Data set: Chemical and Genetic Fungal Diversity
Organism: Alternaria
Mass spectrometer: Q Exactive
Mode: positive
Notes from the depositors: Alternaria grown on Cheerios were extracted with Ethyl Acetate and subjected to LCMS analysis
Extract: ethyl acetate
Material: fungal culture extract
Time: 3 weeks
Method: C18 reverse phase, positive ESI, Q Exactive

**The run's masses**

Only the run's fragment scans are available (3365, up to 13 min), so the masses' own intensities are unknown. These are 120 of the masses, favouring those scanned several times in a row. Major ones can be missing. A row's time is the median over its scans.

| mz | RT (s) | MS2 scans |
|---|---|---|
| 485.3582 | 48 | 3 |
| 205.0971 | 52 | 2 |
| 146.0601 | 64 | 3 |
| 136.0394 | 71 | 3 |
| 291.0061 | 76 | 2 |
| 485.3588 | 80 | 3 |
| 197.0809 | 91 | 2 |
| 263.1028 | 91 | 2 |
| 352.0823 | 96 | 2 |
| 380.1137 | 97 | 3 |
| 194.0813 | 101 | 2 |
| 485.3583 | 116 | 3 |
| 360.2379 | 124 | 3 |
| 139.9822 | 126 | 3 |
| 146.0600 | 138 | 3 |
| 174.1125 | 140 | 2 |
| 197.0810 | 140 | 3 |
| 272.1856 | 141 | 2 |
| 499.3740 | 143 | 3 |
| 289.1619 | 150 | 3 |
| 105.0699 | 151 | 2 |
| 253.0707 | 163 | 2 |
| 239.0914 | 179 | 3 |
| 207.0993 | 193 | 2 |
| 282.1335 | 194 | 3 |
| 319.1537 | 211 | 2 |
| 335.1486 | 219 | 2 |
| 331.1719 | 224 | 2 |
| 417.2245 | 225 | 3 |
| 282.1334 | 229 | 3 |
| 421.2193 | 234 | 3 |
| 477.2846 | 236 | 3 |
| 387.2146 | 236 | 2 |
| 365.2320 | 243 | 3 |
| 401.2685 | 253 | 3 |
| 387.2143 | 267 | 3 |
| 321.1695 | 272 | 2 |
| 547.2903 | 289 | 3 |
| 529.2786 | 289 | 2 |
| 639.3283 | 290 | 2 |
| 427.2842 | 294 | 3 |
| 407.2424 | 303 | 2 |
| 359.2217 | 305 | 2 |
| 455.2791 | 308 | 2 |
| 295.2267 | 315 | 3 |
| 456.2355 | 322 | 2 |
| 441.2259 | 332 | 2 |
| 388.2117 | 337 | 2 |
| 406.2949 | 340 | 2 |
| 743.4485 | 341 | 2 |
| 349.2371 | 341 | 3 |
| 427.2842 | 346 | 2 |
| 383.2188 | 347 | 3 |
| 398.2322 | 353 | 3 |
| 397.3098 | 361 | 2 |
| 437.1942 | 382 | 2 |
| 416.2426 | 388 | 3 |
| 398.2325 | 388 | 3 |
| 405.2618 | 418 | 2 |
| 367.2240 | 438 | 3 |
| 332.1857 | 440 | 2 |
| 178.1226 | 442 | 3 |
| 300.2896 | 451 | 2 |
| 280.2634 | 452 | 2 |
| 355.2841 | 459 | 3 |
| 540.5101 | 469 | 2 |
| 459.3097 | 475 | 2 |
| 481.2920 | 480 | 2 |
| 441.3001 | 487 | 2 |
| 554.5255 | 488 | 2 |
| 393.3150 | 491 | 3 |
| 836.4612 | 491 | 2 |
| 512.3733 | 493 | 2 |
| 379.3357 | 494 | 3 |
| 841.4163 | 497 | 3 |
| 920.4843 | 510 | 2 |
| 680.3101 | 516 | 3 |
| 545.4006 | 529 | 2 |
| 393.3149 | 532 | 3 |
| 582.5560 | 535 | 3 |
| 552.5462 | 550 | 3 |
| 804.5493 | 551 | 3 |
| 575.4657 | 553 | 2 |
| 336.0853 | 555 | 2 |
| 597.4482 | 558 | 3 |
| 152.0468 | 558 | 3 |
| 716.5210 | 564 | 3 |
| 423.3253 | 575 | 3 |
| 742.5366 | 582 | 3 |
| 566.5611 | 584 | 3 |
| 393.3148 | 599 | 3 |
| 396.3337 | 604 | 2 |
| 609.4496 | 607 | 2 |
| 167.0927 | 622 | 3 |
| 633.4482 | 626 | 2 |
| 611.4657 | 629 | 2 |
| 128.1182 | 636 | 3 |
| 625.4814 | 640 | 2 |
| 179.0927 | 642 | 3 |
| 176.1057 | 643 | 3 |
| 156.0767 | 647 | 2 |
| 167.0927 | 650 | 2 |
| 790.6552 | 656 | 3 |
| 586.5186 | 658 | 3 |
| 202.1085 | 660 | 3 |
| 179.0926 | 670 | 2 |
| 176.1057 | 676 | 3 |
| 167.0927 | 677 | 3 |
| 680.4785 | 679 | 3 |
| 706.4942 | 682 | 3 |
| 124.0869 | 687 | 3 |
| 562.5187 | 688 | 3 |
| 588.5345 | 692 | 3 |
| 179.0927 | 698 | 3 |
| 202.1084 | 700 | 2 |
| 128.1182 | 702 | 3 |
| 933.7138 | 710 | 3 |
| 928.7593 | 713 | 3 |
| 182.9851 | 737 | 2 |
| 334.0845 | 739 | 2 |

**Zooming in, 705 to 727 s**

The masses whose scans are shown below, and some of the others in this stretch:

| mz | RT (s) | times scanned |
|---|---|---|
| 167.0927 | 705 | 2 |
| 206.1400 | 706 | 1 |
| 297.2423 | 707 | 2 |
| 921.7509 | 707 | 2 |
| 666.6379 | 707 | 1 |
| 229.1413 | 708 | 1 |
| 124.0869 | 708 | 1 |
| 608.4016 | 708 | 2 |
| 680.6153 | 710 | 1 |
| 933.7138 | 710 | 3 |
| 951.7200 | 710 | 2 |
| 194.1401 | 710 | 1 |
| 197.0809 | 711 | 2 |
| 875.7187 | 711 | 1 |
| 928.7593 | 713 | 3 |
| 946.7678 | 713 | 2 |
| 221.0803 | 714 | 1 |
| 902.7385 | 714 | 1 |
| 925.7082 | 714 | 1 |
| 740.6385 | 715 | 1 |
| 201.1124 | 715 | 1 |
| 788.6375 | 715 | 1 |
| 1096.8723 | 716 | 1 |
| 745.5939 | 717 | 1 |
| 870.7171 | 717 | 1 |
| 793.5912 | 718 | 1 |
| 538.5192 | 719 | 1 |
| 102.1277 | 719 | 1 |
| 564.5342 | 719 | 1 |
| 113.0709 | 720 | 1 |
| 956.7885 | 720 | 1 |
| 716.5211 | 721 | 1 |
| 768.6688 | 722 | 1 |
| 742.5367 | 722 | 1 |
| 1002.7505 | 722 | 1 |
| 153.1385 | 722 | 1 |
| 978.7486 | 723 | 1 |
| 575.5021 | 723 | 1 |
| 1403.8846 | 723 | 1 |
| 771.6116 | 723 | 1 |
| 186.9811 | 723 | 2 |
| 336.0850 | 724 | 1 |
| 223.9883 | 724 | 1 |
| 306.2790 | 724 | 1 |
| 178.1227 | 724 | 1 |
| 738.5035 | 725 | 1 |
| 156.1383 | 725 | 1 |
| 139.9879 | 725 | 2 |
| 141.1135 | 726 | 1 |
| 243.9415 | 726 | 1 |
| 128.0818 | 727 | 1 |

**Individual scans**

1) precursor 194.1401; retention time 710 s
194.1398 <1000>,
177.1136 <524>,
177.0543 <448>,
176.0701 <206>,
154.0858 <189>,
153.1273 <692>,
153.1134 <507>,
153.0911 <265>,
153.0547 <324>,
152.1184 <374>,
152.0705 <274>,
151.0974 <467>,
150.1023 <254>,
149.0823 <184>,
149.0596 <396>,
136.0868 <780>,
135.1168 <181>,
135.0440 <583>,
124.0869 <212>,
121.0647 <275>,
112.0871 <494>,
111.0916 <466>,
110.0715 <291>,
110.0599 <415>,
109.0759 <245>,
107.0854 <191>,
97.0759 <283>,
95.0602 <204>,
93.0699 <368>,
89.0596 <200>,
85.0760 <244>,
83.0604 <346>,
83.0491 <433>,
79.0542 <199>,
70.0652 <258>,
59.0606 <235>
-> Precursor loses NH3 to 177.1136, C2H7N to 149.0823. Best ion formula, uncertain: C9H16N5+. This scan alone may not settle the call.

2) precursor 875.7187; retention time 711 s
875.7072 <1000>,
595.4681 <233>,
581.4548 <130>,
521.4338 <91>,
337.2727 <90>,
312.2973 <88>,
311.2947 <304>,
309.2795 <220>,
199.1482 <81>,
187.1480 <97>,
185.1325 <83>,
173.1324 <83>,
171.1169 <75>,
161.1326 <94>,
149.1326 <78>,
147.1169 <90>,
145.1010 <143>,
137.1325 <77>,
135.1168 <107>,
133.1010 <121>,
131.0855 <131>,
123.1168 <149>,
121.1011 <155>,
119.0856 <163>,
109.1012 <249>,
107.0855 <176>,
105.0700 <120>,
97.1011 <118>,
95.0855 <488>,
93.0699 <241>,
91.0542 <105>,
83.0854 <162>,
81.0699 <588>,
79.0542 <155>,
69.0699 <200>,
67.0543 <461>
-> Small ions: 109.1012 C8H13+, 95.0855 C7H11+, 93.0699 C7H9+, 81.0699 C6H9+, 67.0543 C5H7+. No confident formula. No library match.

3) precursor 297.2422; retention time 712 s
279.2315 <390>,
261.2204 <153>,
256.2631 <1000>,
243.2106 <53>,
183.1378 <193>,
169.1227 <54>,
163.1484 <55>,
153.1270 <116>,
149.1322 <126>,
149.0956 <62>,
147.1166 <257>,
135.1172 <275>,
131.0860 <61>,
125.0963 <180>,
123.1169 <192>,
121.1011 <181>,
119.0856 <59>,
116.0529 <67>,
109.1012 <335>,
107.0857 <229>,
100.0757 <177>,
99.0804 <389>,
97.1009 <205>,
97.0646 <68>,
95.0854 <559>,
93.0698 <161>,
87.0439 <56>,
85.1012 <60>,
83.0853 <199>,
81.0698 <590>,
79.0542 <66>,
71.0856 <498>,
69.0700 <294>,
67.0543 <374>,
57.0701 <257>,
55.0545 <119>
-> Precursor loses H2O to 279.2315, 2 H2O to 261.2204. Ion formula C18H33O3+; adduct and structure open.

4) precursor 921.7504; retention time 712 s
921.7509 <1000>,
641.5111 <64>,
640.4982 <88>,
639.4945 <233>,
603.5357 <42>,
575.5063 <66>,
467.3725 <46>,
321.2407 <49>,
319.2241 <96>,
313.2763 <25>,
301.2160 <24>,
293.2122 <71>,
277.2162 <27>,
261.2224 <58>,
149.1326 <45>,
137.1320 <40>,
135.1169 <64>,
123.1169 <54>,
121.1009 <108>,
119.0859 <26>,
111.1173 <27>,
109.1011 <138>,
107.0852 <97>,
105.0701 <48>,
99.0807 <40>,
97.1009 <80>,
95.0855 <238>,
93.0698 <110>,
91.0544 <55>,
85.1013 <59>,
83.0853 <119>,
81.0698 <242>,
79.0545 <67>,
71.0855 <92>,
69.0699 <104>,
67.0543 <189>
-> Best ion formula, uncertain: C57H102NaO7+.

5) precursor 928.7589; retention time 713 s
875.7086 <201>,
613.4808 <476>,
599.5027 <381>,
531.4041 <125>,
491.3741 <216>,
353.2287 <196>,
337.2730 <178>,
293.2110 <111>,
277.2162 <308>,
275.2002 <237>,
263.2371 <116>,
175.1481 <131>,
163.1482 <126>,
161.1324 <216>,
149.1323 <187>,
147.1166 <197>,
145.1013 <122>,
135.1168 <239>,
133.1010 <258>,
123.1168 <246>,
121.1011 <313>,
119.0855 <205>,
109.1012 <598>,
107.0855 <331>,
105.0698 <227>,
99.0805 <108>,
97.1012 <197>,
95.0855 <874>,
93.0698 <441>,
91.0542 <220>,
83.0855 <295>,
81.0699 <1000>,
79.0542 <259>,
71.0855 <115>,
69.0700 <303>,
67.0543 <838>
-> Best ion formula, uncertain: C57H102NO8+.

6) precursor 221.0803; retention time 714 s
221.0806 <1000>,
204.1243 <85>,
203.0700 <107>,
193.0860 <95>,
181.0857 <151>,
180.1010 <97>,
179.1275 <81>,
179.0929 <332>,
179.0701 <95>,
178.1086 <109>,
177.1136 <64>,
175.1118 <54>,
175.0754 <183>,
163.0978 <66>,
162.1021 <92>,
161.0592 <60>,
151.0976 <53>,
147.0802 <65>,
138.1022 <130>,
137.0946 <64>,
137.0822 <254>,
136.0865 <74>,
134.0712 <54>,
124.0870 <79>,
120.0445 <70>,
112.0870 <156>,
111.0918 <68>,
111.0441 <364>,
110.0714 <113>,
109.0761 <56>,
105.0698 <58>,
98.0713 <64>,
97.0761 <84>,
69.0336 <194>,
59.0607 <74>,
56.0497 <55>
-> Precursor loses H2O to 203.0700, CO to 193.0860, C2H2O to 179.0701, CH2O2 to 175.0754. Best ion formula, uncertain: C12H13O4+. Possibly formed in the source.

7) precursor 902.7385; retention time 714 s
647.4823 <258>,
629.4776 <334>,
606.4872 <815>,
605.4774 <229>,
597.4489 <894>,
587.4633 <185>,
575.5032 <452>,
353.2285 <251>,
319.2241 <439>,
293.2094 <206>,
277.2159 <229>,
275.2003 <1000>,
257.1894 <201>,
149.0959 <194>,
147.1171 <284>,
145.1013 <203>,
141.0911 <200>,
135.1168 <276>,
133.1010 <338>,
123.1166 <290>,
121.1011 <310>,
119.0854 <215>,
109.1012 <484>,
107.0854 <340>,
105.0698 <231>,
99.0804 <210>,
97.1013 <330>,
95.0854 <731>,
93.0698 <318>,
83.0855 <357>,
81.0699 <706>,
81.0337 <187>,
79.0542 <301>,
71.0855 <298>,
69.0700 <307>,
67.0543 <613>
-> Best ion formula, uncertain: C53H101NNaO8+. Another ion of the same compound would help confirm this.

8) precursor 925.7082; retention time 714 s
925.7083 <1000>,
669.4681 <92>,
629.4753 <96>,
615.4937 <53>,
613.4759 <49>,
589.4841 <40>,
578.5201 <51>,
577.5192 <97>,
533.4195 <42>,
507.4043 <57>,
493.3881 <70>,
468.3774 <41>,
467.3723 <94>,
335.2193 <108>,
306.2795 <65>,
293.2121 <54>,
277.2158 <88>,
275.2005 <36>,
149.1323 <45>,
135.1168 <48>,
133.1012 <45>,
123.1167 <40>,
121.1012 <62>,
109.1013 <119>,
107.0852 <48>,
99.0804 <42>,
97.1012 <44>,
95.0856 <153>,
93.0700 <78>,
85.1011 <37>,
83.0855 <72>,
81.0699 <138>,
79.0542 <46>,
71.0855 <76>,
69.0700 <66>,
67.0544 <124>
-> Best ion formula, uncertain: C55H98NaO9+.

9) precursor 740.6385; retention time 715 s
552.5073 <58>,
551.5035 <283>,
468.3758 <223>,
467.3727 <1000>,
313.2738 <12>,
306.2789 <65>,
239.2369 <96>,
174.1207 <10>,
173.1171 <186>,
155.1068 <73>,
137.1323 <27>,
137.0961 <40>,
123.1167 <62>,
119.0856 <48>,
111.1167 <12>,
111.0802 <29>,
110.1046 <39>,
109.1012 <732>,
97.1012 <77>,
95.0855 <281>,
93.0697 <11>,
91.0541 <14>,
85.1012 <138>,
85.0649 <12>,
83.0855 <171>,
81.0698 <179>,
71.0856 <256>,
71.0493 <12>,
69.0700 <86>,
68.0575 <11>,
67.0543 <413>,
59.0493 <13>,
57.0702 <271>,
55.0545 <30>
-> Best ion formula, uncertain: C44H86NO7+.

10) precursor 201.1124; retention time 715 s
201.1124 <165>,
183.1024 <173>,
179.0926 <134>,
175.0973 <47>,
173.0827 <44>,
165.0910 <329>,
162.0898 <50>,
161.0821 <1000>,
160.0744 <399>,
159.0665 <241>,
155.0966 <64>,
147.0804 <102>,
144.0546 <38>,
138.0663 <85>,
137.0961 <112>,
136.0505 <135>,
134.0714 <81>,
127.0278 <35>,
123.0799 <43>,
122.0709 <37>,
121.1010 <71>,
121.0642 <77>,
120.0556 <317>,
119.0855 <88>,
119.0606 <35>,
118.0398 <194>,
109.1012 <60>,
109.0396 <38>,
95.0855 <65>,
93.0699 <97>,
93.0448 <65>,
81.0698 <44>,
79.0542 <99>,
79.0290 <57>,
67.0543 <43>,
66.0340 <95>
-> Precursor loses H2O to 183.1024, 2 H2O to 165.0910, C3H6 to 159.0665, CH2O2 + H2O to 137.0961. C10H17O4+; most likely C10H16O4 as [M+H]+. No structure assigned.

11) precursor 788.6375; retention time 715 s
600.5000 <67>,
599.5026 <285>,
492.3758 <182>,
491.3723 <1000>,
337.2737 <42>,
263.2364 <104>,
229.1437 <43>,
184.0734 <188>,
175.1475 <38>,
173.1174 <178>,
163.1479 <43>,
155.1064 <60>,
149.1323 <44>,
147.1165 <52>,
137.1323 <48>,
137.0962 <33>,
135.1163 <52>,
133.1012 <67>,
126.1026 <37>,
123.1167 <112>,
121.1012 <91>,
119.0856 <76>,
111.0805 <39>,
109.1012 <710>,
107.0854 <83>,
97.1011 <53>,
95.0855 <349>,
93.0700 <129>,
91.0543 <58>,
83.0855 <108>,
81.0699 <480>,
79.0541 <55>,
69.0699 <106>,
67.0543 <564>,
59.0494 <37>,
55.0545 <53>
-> C48H86NO7+; most likely C48H82O7 as [M+NH4]+. No structure assigned. Likely class: Glycerolipids.

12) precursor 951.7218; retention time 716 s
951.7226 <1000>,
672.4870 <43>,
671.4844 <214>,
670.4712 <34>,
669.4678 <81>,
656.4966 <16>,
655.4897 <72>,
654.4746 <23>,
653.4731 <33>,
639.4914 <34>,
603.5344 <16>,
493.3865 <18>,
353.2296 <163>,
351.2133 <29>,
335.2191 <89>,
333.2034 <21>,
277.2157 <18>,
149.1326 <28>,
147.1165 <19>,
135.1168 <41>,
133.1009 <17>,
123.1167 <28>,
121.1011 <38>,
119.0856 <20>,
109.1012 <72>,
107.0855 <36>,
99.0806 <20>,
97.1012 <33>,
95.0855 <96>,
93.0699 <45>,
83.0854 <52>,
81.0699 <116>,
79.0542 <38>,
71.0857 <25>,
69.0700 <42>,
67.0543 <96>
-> Best ion formula, uncertain: C57H100NaO9+.

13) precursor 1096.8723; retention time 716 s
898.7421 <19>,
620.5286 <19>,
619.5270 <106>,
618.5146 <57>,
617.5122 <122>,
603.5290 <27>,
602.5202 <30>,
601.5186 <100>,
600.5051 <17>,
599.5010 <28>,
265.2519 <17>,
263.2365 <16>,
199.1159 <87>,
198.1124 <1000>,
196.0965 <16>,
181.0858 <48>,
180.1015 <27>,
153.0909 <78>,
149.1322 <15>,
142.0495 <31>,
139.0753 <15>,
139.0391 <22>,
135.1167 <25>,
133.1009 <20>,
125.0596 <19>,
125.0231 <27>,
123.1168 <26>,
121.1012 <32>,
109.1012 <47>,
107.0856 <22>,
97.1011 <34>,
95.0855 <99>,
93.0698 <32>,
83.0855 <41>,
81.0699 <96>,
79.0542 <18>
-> Small ions: 153.0909 C9H13O2+, 95.0855 C7H11+, 81.0699 C6H9+. No confident formula. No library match.

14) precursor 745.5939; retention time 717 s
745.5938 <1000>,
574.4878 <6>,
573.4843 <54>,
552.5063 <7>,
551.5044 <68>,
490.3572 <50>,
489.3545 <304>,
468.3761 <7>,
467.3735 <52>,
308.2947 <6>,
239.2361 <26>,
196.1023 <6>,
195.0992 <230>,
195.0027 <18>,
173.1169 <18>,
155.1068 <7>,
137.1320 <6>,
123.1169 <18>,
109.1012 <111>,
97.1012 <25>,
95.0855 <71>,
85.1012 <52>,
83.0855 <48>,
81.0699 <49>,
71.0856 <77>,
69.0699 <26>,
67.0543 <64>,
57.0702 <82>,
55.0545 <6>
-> Best ion formula, uncertain: C44H82NaO7+.

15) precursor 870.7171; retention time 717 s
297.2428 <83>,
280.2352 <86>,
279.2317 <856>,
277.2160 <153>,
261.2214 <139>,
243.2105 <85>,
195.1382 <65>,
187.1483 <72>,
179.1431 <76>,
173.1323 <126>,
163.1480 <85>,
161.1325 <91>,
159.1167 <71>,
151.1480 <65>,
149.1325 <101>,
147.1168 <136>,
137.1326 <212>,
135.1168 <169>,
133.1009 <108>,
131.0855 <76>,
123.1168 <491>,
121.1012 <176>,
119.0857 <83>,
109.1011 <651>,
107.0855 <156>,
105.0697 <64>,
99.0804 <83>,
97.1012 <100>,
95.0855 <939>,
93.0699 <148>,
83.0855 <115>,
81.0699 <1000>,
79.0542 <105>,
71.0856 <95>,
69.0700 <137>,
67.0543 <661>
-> Small ions: 123.1168 C9H15+, 109.1011 C8H13+, 95.0855 C7H11+, 81.0699 C6H9+, 67.0543 C5H7+. No confident formula. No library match.

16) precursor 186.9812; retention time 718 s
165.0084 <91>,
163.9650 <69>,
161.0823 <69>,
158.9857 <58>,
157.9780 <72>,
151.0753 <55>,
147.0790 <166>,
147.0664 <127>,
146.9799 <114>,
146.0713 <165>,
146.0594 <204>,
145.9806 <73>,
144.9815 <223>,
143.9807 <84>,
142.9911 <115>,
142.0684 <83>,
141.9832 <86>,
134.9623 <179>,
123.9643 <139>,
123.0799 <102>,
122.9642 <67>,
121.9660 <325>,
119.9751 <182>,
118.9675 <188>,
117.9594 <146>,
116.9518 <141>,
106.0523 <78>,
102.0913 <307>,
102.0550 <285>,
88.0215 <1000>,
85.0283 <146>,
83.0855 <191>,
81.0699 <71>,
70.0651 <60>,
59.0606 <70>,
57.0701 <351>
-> Reads as inorganic or metal-containing ion. This scan alone may not settle the call.

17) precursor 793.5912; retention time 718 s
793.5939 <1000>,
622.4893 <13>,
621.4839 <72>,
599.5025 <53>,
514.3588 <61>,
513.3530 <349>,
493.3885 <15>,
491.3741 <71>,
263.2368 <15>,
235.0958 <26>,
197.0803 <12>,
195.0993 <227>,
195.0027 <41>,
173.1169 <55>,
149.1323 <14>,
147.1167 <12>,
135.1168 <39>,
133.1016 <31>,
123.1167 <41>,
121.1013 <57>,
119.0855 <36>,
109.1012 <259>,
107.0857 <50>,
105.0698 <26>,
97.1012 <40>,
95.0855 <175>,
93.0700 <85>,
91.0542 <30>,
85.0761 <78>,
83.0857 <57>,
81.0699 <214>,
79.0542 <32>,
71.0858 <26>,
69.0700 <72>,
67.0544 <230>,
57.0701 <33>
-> Appears at about the same time as scan 11, and together they fit one molecule, C48H82O7, as [M+NH4]+ there and [M+Na]+ here. The ion is then C48H82NaO7+.

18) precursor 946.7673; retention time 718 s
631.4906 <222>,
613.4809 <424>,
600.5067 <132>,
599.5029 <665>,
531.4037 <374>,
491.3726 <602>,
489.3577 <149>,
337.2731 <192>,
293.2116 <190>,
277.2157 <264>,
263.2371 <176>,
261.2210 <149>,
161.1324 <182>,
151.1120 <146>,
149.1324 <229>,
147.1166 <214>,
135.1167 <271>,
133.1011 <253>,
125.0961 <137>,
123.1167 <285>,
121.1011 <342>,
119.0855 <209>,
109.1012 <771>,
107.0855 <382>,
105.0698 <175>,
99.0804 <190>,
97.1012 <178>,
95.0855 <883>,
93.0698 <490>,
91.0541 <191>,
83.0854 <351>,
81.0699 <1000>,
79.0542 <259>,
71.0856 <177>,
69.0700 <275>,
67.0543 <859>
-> Best ion formula, uncertain: C57H104NO9+.

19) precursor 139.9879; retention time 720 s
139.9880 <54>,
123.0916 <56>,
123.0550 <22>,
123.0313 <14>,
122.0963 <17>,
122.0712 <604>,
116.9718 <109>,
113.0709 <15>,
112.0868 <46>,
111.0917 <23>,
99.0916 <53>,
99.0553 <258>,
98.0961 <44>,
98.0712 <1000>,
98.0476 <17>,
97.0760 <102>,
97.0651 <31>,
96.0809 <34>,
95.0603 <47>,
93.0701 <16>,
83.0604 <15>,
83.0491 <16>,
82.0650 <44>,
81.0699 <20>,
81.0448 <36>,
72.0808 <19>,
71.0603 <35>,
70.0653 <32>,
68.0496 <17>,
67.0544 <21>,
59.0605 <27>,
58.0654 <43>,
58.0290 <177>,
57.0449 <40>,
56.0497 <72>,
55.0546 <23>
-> No confident formula. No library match.

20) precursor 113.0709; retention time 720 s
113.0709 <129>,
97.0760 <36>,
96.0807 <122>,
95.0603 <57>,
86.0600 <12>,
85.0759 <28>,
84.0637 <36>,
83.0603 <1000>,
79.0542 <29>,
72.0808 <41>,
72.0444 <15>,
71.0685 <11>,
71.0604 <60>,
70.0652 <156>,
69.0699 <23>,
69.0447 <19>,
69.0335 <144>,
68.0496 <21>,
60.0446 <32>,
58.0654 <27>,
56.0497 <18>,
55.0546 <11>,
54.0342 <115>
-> Precursor loses CH2O to 83.0603, HNCO to 70.0652. C5H9N2O+; most likely C5H8N2O as [M+H]+. No structure assigned.

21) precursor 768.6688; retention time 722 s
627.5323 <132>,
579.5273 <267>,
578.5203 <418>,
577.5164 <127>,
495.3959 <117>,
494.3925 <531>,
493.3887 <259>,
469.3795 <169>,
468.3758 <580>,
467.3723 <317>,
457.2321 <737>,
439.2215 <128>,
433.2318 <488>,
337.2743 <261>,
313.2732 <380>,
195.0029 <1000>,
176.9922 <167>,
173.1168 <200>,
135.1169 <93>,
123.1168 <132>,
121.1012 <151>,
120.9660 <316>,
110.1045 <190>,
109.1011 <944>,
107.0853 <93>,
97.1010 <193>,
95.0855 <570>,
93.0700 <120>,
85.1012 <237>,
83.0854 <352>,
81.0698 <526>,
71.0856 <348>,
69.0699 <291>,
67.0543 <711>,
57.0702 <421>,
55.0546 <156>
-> Small ions: 109.1011 C8H13+, 95.0855 C7H11+, 81.0698 C6H9+, 67.0543 C5H7+, 57.0702 C4H9+. No confident formula. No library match.

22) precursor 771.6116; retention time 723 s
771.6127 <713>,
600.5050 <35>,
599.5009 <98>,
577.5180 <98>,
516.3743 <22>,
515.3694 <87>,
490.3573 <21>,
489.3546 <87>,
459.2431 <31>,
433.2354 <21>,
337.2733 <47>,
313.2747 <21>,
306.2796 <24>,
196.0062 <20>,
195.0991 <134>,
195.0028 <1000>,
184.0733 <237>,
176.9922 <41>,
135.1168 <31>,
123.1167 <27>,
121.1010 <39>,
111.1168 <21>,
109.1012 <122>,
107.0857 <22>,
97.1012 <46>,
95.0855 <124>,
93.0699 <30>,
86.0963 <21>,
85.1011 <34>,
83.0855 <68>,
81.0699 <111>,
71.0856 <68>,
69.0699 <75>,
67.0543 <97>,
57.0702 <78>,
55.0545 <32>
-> Best ion formula, uncertain: C48H83O7+. Another ion of the same compound would help confirm this.

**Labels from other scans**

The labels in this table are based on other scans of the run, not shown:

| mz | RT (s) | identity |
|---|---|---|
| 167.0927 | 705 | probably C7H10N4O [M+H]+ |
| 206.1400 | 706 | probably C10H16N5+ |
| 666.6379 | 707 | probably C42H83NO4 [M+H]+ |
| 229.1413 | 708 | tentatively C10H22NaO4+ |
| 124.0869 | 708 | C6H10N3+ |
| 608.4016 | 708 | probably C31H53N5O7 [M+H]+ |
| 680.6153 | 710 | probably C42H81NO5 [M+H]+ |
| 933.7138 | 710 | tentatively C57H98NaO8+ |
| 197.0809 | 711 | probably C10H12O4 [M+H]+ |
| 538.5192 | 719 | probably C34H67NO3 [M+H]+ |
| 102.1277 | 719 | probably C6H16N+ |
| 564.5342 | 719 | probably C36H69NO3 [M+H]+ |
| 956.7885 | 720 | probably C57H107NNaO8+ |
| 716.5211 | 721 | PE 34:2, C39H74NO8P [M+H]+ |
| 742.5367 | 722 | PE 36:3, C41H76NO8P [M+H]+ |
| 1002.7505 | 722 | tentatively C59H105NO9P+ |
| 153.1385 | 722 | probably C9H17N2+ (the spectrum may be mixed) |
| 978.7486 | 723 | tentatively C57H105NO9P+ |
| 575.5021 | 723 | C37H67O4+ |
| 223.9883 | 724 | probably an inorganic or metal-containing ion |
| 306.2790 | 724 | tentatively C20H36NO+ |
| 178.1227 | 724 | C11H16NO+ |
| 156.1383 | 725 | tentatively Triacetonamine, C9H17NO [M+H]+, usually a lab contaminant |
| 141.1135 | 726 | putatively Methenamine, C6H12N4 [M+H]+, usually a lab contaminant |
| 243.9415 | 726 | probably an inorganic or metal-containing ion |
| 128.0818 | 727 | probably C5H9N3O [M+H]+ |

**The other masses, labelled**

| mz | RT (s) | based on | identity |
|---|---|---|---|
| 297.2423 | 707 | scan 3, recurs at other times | C18H33O3+ (perhaps background, or a peak's tail) |
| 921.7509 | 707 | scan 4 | tentatively C57H102NaO7+ |
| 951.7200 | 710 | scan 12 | tentatively C57H100NaO9+ |
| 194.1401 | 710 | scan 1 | tentatively C9H16N5+ |
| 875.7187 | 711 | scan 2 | unknown |
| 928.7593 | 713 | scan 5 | tentatively C57H102NO8+ |
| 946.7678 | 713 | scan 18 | tentatively C57H104NO9+ |
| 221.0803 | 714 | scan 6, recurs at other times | tentatively C12H13O4+ (perhaps background, or a peak's tail) |
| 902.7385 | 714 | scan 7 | tentatively C53H101NNaO8+ |
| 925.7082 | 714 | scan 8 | tentatively C55H98NaO9+ |
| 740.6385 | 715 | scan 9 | tentatively C44H86NO7+ |
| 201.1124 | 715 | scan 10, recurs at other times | probably C10H16O4 [M+H]+ (perhaps background, or a peak's tail) |
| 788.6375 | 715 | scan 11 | probably C48H82O7 [M+NH4]+ |
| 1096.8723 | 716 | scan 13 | unknown |
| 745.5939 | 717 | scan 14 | tentatively C44H82NaO7+ |
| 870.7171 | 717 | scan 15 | unknown |
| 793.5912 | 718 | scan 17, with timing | probably [M+Na]+ of the molecule that gives 788.6375 (C48H82O7) |
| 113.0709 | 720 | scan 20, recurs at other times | probably C5H8N2O [M+H]+ (perhaps background, or a peak's tail) |
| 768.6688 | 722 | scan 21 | unknown |
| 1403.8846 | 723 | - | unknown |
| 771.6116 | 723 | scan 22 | tentatively C48H83O7+ |
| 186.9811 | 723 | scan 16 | probably an inorganic or metal-containing ion |
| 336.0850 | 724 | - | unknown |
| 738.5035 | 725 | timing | probably [M+Na]+ of the molecule that gives 716.5211 (PE 34:2) |
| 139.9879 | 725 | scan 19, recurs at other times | unknown (perhaps background, or a peak's tail) |

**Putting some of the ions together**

- At 715 s, 2 masses probably come from one molecule, C48H82O7: 788.6375 [M+NH4]+ and 793.5912 [M+Na]+.
- At 721 s, 2 masses probably come from one molecule, PE 34:2 (C39H74NO8P): 716.5211 [M+H]+ and 738.5035 [M+Na]+.